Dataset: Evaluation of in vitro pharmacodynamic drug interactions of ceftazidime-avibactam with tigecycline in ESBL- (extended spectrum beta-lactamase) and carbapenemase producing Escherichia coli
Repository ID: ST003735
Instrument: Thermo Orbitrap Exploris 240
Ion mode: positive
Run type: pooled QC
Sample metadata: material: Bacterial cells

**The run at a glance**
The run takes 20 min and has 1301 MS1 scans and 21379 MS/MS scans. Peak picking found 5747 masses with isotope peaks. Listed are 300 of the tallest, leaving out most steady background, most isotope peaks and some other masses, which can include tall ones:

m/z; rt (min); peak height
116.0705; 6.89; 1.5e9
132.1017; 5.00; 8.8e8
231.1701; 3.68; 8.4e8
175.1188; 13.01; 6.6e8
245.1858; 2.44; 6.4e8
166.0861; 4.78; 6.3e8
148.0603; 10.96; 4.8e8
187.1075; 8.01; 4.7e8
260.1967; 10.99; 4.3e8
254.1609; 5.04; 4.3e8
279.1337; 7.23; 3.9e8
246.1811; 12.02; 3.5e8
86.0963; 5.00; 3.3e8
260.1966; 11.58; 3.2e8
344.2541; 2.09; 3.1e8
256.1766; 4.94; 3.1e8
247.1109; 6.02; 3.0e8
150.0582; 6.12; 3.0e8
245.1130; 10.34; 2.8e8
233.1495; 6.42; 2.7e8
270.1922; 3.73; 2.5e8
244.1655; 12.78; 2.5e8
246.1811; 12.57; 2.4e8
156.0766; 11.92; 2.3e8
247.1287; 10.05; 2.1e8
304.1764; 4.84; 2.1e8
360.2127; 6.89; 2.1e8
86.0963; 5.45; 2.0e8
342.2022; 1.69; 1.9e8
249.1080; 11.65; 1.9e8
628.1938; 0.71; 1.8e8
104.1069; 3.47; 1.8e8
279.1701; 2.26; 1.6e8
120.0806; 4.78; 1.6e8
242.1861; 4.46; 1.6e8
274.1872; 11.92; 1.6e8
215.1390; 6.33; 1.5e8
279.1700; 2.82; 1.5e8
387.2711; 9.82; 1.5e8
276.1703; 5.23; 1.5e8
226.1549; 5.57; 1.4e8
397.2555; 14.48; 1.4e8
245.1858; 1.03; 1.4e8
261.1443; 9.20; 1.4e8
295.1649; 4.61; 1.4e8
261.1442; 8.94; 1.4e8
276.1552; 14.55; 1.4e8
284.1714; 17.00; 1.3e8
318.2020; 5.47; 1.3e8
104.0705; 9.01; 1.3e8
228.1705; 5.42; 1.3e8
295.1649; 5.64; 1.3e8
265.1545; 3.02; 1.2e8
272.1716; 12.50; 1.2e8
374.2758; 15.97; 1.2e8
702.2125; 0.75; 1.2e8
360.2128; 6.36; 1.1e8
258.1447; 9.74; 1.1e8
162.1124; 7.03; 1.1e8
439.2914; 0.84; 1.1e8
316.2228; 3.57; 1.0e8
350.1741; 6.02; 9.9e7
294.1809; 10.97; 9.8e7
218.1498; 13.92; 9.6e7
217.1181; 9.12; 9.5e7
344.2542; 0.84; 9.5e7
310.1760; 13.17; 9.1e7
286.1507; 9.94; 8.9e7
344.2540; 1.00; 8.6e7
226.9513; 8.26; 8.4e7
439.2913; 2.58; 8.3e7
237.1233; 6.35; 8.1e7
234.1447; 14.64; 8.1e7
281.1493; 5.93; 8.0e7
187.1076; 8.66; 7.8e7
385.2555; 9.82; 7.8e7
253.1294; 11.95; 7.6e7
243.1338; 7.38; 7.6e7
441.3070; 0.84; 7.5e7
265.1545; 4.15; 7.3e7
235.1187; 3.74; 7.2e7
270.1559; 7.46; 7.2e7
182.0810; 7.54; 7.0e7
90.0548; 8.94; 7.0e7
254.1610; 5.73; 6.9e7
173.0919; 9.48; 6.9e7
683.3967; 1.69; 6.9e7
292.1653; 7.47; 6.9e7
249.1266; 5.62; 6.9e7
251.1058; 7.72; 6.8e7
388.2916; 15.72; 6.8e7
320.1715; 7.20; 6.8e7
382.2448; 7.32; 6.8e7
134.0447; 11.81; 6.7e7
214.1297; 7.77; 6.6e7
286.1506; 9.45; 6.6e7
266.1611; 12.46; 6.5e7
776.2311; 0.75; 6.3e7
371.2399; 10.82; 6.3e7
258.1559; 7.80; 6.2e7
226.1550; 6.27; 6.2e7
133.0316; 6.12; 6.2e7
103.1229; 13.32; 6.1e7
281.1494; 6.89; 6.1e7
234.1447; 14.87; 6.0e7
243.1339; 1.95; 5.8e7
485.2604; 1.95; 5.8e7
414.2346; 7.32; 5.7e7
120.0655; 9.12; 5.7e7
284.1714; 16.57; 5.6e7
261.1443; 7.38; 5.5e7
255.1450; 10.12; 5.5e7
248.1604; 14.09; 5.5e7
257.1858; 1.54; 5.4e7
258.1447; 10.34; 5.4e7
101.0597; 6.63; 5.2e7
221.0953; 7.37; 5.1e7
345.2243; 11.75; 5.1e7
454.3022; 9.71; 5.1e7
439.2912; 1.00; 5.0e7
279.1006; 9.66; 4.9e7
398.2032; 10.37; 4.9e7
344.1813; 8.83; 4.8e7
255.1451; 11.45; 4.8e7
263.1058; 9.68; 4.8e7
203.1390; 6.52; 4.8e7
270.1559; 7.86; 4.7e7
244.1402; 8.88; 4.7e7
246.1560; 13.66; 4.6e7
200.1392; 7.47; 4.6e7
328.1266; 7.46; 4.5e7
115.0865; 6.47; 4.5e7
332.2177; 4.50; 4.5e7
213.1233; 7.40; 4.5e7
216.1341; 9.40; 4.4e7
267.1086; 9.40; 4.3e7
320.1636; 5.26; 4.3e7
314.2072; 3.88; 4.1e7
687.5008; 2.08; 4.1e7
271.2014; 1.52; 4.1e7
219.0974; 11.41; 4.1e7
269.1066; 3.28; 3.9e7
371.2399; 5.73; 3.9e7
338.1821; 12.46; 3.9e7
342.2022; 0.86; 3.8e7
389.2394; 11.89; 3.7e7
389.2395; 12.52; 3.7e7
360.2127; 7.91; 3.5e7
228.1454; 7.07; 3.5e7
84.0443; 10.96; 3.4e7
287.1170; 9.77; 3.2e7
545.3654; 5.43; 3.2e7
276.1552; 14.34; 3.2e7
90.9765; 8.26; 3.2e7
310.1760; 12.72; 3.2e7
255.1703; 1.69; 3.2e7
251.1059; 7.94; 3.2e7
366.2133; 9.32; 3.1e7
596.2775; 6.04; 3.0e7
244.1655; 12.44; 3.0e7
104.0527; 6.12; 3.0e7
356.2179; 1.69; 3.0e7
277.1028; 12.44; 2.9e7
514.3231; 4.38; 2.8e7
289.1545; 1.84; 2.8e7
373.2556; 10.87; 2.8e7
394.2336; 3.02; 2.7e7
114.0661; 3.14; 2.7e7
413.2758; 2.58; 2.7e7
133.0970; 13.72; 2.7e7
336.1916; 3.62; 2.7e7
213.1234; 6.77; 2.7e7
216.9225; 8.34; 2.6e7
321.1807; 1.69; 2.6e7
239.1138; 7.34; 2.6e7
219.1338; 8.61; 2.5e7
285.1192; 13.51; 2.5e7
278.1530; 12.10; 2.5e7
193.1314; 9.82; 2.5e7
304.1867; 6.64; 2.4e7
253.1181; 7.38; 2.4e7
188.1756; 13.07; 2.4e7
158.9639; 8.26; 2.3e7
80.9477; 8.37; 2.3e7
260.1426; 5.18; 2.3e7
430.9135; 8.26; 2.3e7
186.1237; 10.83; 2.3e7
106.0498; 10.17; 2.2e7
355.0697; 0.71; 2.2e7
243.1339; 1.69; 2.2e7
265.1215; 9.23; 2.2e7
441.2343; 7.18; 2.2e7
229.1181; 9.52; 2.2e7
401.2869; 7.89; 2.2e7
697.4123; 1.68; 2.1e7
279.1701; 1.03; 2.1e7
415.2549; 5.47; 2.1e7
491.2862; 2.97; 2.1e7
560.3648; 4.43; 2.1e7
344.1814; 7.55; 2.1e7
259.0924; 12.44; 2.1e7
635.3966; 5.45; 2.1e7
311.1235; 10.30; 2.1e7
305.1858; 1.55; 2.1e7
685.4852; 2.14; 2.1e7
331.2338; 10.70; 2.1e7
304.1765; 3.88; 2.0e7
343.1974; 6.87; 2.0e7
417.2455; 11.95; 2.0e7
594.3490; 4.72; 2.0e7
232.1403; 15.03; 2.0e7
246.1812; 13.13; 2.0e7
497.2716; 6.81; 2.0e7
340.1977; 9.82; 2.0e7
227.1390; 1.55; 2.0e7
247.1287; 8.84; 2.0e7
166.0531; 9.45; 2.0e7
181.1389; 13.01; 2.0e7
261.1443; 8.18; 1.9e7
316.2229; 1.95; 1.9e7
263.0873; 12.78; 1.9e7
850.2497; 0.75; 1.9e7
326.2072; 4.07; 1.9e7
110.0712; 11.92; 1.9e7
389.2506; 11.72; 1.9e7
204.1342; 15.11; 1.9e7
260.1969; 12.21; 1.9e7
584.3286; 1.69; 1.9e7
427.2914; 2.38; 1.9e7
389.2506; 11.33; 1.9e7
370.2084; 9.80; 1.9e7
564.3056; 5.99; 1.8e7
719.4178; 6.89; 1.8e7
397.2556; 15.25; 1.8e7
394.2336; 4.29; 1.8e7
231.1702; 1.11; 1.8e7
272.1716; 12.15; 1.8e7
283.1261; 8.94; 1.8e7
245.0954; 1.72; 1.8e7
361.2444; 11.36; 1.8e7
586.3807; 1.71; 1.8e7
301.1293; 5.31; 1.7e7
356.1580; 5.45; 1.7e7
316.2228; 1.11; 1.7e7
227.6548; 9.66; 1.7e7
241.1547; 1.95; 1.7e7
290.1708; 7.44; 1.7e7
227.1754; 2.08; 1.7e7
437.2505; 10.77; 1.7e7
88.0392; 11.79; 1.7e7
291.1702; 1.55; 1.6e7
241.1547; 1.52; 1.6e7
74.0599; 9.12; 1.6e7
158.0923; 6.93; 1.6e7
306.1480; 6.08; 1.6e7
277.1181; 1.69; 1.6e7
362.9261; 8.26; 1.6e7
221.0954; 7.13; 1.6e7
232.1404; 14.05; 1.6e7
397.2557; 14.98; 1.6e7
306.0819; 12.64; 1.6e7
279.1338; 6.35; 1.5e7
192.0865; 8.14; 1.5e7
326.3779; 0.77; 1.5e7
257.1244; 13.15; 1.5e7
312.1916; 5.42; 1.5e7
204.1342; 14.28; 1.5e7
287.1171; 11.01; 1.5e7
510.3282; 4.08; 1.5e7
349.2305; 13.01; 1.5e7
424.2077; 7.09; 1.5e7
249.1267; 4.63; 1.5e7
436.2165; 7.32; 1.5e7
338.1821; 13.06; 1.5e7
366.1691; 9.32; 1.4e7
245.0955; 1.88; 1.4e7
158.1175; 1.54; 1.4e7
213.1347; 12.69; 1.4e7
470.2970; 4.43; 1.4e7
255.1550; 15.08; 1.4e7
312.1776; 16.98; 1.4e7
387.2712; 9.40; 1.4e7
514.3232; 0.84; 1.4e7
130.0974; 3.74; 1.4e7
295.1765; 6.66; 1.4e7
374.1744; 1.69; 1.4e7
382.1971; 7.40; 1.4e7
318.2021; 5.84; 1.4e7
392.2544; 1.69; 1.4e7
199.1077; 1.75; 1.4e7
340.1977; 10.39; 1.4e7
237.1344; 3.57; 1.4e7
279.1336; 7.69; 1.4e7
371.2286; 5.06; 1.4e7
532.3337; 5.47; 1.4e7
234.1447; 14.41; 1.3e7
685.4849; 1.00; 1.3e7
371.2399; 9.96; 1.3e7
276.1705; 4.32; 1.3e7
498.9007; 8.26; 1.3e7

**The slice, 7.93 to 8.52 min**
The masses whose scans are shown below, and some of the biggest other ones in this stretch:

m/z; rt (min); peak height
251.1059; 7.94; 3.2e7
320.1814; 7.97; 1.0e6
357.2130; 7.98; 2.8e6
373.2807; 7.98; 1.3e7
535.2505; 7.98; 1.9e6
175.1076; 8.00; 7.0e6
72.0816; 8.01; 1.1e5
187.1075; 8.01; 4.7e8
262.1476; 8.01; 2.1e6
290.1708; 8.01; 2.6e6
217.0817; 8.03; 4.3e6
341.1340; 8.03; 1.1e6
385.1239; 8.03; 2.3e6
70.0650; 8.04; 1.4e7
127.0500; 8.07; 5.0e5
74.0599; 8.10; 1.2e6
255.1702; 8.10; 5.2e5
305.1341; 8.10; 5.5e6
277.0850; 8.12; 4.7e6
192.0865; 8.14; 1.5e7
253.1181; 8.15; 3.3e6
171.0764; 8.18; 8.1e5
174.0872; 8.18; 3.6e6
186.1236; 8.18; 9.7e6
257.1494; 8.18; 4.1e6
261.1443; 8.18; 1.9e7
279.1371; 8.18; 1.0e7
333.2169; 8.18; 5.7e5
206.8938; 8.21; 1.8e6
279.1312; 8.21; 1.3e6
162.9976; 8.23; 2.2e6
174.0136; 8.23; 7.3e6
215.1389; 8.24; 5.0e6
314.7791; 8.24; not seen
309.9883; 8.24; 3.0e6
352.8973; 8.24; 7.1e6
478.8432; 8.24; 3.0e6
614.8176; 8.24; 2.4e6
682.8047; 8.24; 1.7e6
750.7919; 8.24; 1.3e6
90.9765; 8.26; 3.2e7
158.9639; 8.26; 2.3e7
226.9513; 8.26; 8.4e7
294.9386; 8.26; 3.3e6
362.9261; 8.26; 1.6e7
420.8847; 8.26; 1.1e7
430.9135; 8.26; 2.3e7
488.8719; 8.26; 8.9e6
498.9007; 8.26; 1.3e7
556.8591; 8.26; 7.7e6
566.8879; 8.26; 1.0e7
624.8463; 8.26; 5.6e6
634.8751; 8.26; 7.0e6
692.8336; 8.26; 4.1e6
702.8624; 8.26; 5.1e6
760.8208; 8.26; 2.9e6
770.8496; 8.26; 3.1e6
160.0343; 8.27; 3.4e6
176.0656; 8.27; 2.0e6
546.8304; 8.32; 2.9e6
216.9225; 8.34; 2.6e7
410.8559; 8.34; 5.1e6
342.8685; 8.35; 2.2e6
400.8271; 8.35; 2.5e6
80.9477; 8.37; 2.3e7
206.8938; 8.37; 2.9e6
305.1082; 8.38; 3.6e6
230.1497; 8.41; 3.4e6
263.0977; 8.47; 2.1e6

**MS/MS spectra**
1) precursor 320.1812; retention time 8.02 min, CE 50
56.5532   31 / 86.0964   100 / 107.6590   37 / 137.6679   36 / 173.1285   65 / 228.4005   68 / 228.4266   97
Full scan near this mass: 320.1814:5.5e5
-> Tentative composition C13H26N3O6+. Much of the strong signal is not assigned to this ion.

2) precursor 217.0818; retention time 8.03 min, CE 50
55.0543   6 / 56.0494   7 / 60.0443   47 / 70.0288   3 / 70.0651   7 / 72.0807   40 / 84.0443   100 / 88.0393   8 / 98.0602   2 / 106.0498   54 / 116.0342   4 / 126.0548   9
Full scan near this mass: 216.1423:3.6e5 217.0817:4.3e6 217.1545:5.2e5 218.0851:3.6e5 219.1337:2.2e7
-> [M+H]+ of C8H12N2O5; a weak lead is O=C1CCC(C(=O)NC(CO)C(=O)O)N1 or something close to it. Class: Carboxylic acids and derivatives.
Peak formulas, by exact mass:
126.0548 C6H8NO2+
116.0342 C4H6NO3+
106.0498 C3H8NO3+
88.0393 C3H6NO2+
84.0443 C4H6NO+
72.0807 C4H10N+
70.0651 C4H8N+
60.0443 C2H6NO+
56.0494 C3H6N+
55.0543 C4H7+
Structure candidates, most likely first:
0.35 O=C1CCC(C(=O)NC(CO)C(=O)O)N1 as [M+H]+
0.09 H-glu-ser-oh, NC(CCC(=O)O)C(=O)NC(CO)C(=O)O as [M+H-H2O]+
0.56 something else

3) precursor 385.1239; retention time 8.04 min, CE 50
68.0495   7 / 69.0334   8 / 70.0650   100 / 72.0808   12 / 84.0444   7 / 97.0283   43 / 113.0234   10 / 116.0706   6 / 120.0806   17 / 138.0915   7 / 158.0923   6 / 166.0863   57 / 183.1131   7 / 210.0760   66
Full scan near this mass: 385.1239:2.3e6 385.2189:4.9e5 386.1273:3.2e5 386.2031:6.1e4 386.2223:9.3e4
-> Formula C16H20N2O9 ([M+H]+), rings plus double bonds: 8. No structure assigned.
Peak formulas, by exact mass:
210.0760 C10H12NO4+
183.1131 C9H15N2O2+
166.0863 C9H12NO2+
138.0915 C8H12NO+
120.0806 C8H10N+
116.0706 C5H10NO2+
113.0234 C5H5O3+
97.0283 C5H5O2+
84.0444 C4H6NO+
72.0808 C4H10N+
70.0650 C4H8N+
69.0334 C4H5O+
68.0495 C4H6N+

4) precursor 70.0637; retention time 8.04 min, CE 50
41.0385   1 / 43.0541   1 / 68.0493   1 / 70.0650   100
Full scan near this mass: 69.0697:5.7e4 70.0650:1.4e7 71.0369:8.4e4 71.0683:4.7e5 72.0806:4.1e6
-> Tentative composition C4H8N+.
Peak formulas, by exact mass:
70.0650 C4H8N+ precursor
43.0541 C3H7+
41.0385 C3H5+

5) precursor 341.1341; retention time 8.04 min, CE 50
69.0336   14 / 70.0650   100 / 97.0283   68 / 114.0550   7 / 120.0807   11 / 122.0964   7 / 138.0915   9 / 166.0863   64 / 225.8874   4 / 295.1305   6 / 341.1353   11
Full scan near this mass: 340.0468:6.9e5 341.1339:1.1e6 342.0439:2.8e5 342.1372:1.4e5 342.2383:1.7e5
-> Likely formula C15H20N2O7 ([M+H]+, ion C15H21N2O7+).
Peak formulas, by exact mass:
341.1353 C15H21N2O7+ precursor
166.0863 C9H12NO2+
138.0915 C8H12NO+
122.0964 C8H12N+
120.0807 C8H10N+
114.0550 C5H8NO2+
97.0283 C5H5O2+
70.0650 C4H8N+
69.0336 C4H5O+

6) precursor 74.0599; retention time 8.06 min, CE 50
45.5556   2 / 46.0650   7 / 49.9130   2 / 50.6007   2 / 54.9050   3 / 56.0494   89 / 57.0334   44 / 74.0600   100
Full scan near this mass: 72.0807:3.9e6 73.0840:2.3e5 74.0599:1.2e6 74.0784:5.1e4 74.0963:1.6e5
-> Likely formula C3H7NO ([M+H]+, ion C3H8NO+).
Peak formulas, by exact mass:
74.0600 C3H8NO+ precursor
57.0334 C3H5O+
56.0494 C3H6N+
46.0650 C2H8N+
Structure candidates for C3H7NO [M+H]+, most likely first:
0.39 Aminoacetone, CC(=O)CN
0.09 Propanamide, CCC(N)=O
0.03 2-aminoprop-2-en-1-ol, C=C(N)CO
0.49 something else

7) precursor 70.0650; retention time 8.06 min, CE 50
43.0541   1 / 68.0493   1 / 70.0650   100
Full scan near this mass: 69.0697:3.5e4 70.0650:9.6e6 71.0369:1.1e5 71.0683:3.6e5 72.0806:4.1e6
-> The ion is C4H8N+. May be an in-source fragment.
Peak formulas, by exact mass:
70.0650 C4H8N+ precursor
43.0541 C3H7+

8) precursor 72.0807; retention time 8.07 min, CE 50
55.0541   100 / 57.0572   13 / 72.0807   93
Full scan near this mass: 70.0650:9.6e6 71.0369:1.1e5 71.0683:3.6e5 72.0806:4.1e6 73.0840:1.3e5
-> The ion is C4H10N+. May be an in-source fragment.
Peak formulas, by exact mass:
72.0807 C4H10N+ precursor
55.0541 C4H7+

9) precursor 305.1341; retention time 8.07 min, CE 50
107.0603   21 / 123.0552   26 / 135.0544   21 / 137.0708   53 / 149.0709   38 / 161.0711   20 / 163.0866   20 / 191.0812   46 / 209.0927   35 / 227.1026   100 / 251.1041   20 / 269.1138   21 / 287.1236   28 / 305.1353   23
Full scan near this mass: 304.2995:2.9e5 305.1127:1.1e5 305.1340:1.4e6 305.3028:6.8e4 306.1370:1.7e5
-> [M+H]+ of C12H20N2O7; probably Deoxyfructosazine, OCC(O)C(O)Cc1cnc(C(O)C(O)C(O)CO)cn1 or a near isomer.
Peak formulas, by exact mass:
305.1353 C12H21N2O7+ precursor
287.1236 C12H19N2O6+
269.1138 C12H17N2O5+
227.1026 C10H15N2O4+
209.0927 C10H13N2O3+
191.0812 C10H11N2O2+
163.0866 C9H11N2O+
161.0711 C9H9N2O+
149.0709 C8H9N2O+
137.0708 C7H9N2O+
135.0544 C7H7N2O+
123.0552 C6H7N2O+
107.0603 C6H7N2+
Structure candidates for C12H20N2O7 [M+H]+, most likely first:
0.31 Deoxyfructosazine, OCC(O)C(O)Cc1cnc(C(O)C(O)C(O)CO)cn1
0.11 OCC(O)C(O)Cc1cncc(C(O)C(O)C(O)CO)n1
0.58 something else

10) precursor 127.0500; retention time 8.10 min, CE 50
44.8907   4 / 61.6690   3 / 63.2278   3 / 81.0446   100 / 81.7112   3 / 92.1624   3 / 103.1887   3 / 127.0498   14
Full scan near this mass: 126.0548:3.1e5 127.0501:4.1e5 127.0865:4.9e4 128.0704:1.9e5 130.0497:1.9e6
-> Likely formula C5H6N2O2 ([M+H]+, ion C5H7N2O2+). A better scan would help confirm this.
Peak formulas, by exact mass:
127.0498 C5H7N2O2+ precursor
81.0446 C4H5N2+
Structure candidates for C5H6N2O2 [M+H]+, most likely first:
0.33 4-imidazoleacetic acid, O=C(O)Cc1cnc[nH]1
0.11 1-Imidazoleacetic acid, O=C(O)Cn1ccnc1
0.56 something else

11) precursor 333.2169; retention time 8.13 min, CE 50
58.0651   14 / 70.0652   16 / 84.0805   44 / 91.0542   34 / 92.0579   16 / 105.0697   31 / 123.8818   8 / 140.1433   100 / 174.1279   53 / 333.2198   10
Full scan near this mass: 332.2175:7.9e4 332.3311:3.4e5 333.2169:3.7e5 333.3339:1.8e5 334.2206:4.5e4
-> Likely formula C19H28N2O3 ([M+H]+, ion C19H29N2O3+).
Peak formulas, by exact mass:
333.2198 C19H29N2O3+ precursor
174.1279 C12H16N+
140.1433 C9H18N+
105.0697 C8H9+
91.0542 C7H7+
84.0805 C5H10N+
70.0652 C4H8N+
58.0651 C3H8N+
Structure candidates for C19H28N2O3 [M+H]+, most likely first:
0.10 CCCCCN1CCCC1C(=O)NC(Cc1ccccc1)C(=O)O
0.90 something else

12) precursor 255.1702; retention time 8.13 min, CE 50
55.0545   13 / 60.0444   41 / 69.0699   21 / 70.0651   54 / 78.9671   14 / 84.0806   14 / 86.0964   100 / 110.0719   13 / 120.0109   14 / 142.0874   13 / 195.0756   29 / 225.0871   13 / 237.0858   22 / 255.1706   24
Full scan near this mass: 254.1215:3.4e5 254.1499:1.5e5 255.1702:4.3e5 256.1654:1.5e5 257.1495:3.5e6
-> Tentative composition C13H23N2O3+.
Peak formulas, by exact mass:
255.1706 C13H23N2O3+ precursor
86.0964 C5H12N+
84.0806 C5H10N+
70.0651 C4H8N+
69.0699 C5H9+
60.0444 C2H6NO+
55.0545 C4H7+

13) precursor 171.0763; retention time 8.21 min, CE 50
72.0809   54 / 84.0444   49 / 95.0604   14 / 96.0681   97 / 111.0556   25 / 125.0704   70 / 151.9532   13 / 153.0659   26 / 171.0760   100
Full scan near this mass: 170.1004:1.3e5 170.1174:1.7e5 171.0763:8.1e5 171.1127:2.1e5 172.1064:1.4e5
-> Likely formula C7H10N2O3 ([M+H]+, ion C7H11N2O3+).
Peak formulas, by exact mass:
171.0760 C7H11N2O3+ precursor
153.0659 C7H9N2O2+
125.0704 C6H9N2O+
111.0556 C5H7N2O+
95.0604 C5H7N2+
84.0444 C4H6NO+
72.0809 C4H10N+
Structure candidates for C7H10N2O3 [M+H]+, most likely first:
0.50 1-methyl-5-imidazolelactic acid, Cn1cncc1CC(O)C(=O)O
0.50 something else

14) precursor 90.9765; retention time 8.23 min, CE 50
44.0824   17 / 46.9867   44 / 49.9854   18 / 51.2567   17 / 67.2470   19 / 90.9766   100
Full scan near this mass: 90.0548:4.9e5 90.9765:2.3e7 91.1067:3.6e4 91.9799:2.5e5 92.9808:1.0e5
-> Likely salt cluster ion. A better scan would help confirm this.

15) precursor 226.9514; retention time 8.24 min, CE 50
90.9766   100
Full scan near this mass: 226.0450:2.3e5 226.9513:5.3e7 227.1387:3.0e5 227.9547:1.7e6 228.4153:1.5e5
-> Likely salt cluster ion.

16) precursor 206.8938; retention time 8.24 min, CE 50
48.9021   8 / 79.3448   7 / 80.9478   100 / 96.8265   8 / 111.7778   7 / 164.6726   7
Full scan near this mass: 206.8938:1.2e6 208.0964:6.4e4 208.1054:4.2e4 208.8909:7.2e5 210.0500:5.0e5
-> Probably not a sample metabolite as such: salt cluster ion, CHO2Cl2Na4+. A better scan would help confirm this.

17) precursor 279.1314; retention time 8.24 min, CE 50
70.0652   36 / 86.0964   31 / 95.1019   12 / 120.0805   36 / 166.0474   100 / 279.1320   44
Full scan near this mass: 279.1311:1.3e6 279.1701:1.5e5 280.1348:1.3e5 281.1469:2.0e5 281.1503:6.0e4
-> The ion is C12H20N2NaO4+. Another ion of the same compound would help confirm this.
Peak formulas, by exact mass:
279.1320 C12H20N2NaO4+ precursor
166.0474 C6H9NNaO3+
120.0805 C8H10N+
86.0964 C5H12N+
70.0652 C4H8N+

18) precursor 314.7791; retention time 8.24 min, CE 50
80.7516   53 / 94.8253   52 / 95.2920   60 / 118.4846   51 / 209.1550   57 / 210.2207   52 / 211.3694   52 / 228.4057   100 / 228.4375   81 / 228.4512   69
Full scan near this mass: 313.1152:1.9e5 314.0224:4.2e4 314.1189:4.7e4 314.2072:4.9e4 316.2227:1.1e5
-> Likely inorganic or metal-containing ion. A better scan would help confirm this.

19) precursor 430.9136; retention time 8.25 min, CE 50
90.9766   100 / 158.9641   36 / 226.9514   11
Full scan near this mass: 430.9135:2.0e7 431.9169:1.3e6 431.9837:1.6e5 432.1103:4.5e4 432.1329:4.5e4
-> Likely salt cluster ion.

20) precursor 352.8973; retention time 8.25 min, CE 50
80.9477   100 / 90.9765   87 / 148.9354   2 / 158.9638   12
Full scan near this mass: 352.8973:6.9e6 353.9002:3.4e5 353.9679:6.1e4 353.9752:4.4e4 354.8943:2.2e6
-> Likely inorganic or metal-containing ion.

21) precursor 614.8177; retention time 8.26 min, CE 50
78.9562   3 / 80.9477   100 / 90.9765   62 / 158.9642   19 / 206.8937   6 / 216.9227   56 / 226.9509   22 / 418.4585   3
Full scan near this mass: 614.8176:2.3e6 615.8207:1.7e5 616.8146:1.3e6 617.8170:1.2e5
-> Likely inorganic or metal-containing ion.

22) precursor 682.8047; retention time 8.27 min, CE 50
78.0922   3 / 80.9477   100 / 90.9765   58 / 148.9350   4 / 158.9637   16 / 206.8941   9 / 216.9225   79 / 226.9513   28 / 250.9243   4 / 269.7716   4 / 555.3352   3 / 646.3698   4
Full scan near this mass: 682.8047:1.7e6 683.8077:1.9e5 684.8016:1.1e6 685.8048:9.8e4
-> Likely inorganic or metal-containing ion.

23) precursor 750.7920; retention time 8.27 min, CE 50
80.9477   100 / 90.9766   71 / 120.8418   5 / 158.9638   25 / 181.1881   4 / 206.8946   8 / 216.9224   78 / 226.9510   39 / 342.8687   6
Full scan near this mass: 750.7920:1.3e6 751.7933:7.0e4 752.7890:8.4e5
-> Probably not a sample metabolite as such: salt cluster ion, C9H9O18Cl2Na12+.

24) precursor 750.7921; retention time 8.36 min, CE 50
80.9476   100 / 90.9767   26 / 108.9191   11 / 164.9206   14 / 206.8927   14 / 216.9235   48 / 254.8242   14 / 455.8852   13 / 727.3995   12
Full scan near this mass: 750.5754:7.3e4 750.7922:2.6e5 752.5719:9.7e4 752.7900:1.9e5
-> Probably not a sample metabolite as such: salt cluster ion, C9H9O18Cl2Na12+.

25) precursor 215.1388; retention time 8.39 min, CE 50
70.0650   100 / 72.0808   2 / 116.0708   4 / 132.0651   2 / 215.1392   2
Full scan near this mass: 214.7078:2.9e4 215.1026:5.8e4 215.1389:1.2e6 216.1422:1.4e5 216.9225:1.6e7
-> [M+H]+ of C10H18N2O3; probably H-Pro-Val-OH, CC(C)C(NC(=O)C1CCCN1)C(=O)O or a near isomer.
Peak formulas, by exact mass:
215.1392 C10H19N2O3+ precursor
70.0650 C4H8N+

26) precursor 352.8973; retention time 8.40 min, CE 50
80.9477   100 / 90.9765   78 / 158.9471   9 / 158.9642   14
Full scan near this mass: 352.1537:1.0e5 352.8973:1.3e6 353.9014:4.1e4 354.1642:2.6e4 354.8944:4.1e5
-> Likely inorganic or metal-containing ion.

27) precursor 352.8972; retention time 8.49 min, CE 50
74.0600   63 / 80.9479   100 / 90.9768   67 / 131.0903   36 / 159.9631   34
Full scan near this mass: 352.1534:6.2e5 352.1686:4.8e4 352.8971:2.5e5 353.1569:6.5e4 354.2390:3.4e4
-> Likely inorganic or metal-containing ion.

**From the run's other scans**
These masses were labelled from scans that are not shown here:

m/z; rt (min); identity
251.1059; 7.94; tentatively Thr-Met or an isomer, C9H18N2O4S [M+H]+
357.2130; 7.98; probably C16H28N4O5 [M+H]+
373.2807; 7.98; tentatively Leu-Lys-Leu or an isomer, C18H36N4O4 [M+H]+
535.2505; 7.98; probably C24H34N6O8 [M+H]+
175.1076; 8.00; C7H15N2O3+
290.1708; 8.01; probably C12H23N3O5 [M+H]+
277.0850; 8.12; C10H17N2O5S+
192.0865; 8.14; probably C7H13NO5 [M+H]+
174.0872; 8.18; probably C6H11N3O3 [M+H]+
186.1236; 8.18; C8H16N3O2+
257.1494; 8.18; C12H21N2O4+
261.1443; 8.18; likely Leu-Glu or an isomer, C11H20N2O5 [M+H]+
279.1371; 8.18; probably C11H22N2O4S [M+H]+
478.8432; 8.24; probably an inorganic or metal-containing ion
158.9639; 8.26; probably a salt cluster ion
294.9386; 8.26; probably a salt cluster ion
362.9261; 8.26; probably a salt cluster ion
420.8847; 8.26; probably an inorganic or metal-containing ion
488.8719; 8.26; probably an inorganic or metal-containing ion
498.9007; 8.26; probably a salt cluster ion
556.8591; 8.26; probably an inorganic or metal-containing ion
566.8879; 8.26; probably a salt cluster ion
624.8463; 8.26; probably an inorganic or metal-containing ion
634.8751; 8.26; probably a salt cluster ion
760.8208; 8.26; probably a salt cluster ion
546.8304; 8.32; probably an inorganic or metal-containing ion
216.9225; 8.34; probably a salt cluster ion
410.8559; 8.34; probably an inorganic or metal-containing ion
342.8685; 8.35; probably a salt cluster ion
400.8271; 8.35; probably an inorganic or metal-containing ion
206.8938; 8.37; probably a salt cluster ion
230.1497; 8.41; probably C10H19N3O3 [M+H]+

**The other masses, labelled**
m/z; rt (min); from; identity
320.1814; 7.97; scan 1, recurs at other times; tentatively C13H26N3O6+ (the spectrum may be mixed) (perhaps background, or a peak's tail)
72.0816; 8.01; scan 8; C4H10N+
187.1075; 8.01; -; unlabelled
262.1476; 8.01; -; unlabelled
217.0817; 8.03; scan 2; tentatively O=C1CCC(C(=O)NC(CO)C(=O)O)N1 or an isomer, C8H12N2O5 [M+H]+
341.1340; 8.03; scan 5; probably C15H20N2O7 [M+H]+
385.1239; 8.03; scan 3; probably C16H20N2O9 [M+H]+
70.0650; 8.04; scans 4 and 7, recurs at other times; tentatively C4H8N+ (perhaps background, or a peak's tail)
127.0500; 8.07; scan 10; probably C5H6N2O2 [M+H]+
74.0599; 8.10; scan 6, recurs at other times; probably C3H7NO [M+H]+ (perhaps background, or a peak's tail)
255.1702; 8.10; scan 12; tentatively C13H23N2O3+
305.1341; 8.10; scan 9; likely Deoxyfructosazine or an isomer, C12H20N2O7 [M+H]+
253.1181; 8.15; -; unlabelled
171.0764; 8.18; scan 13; probably C7H10N2O3 [M+H]+
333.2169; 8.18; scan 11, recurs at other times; probably C19H28N2O3 [M+H]+ (perhaps background, or a peak's tail)
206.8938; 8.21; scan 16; probably a salt cluster ion
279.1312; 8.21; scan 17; probably C12H20N2NaO4+
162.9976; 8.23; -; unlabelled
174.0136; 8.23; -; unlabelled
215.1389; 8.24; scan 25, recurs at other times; likely H-Pro-Val-OH or an isomer, C10H18N2O3 [M+H]+ (perhaps background, or a peak's tail)
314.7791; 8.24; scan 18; probably an inorganic or metal-containing ion (not in the survey scan, so doubtful)
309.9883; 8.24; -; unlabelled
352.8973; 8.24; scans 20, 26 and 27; probably an inorganic or metal-containing ion
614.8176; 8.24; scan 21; probably an inorganic or metal-containing ion
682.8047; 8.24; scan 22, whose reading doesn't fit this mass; unlabelled
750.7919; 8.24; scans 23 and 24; probably a salt cluster ion
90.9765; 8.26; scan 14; probably a salt cluster ion
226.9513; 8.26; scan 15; probably a salt cluster ion
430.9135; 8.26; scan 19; probably a salt cluster ion
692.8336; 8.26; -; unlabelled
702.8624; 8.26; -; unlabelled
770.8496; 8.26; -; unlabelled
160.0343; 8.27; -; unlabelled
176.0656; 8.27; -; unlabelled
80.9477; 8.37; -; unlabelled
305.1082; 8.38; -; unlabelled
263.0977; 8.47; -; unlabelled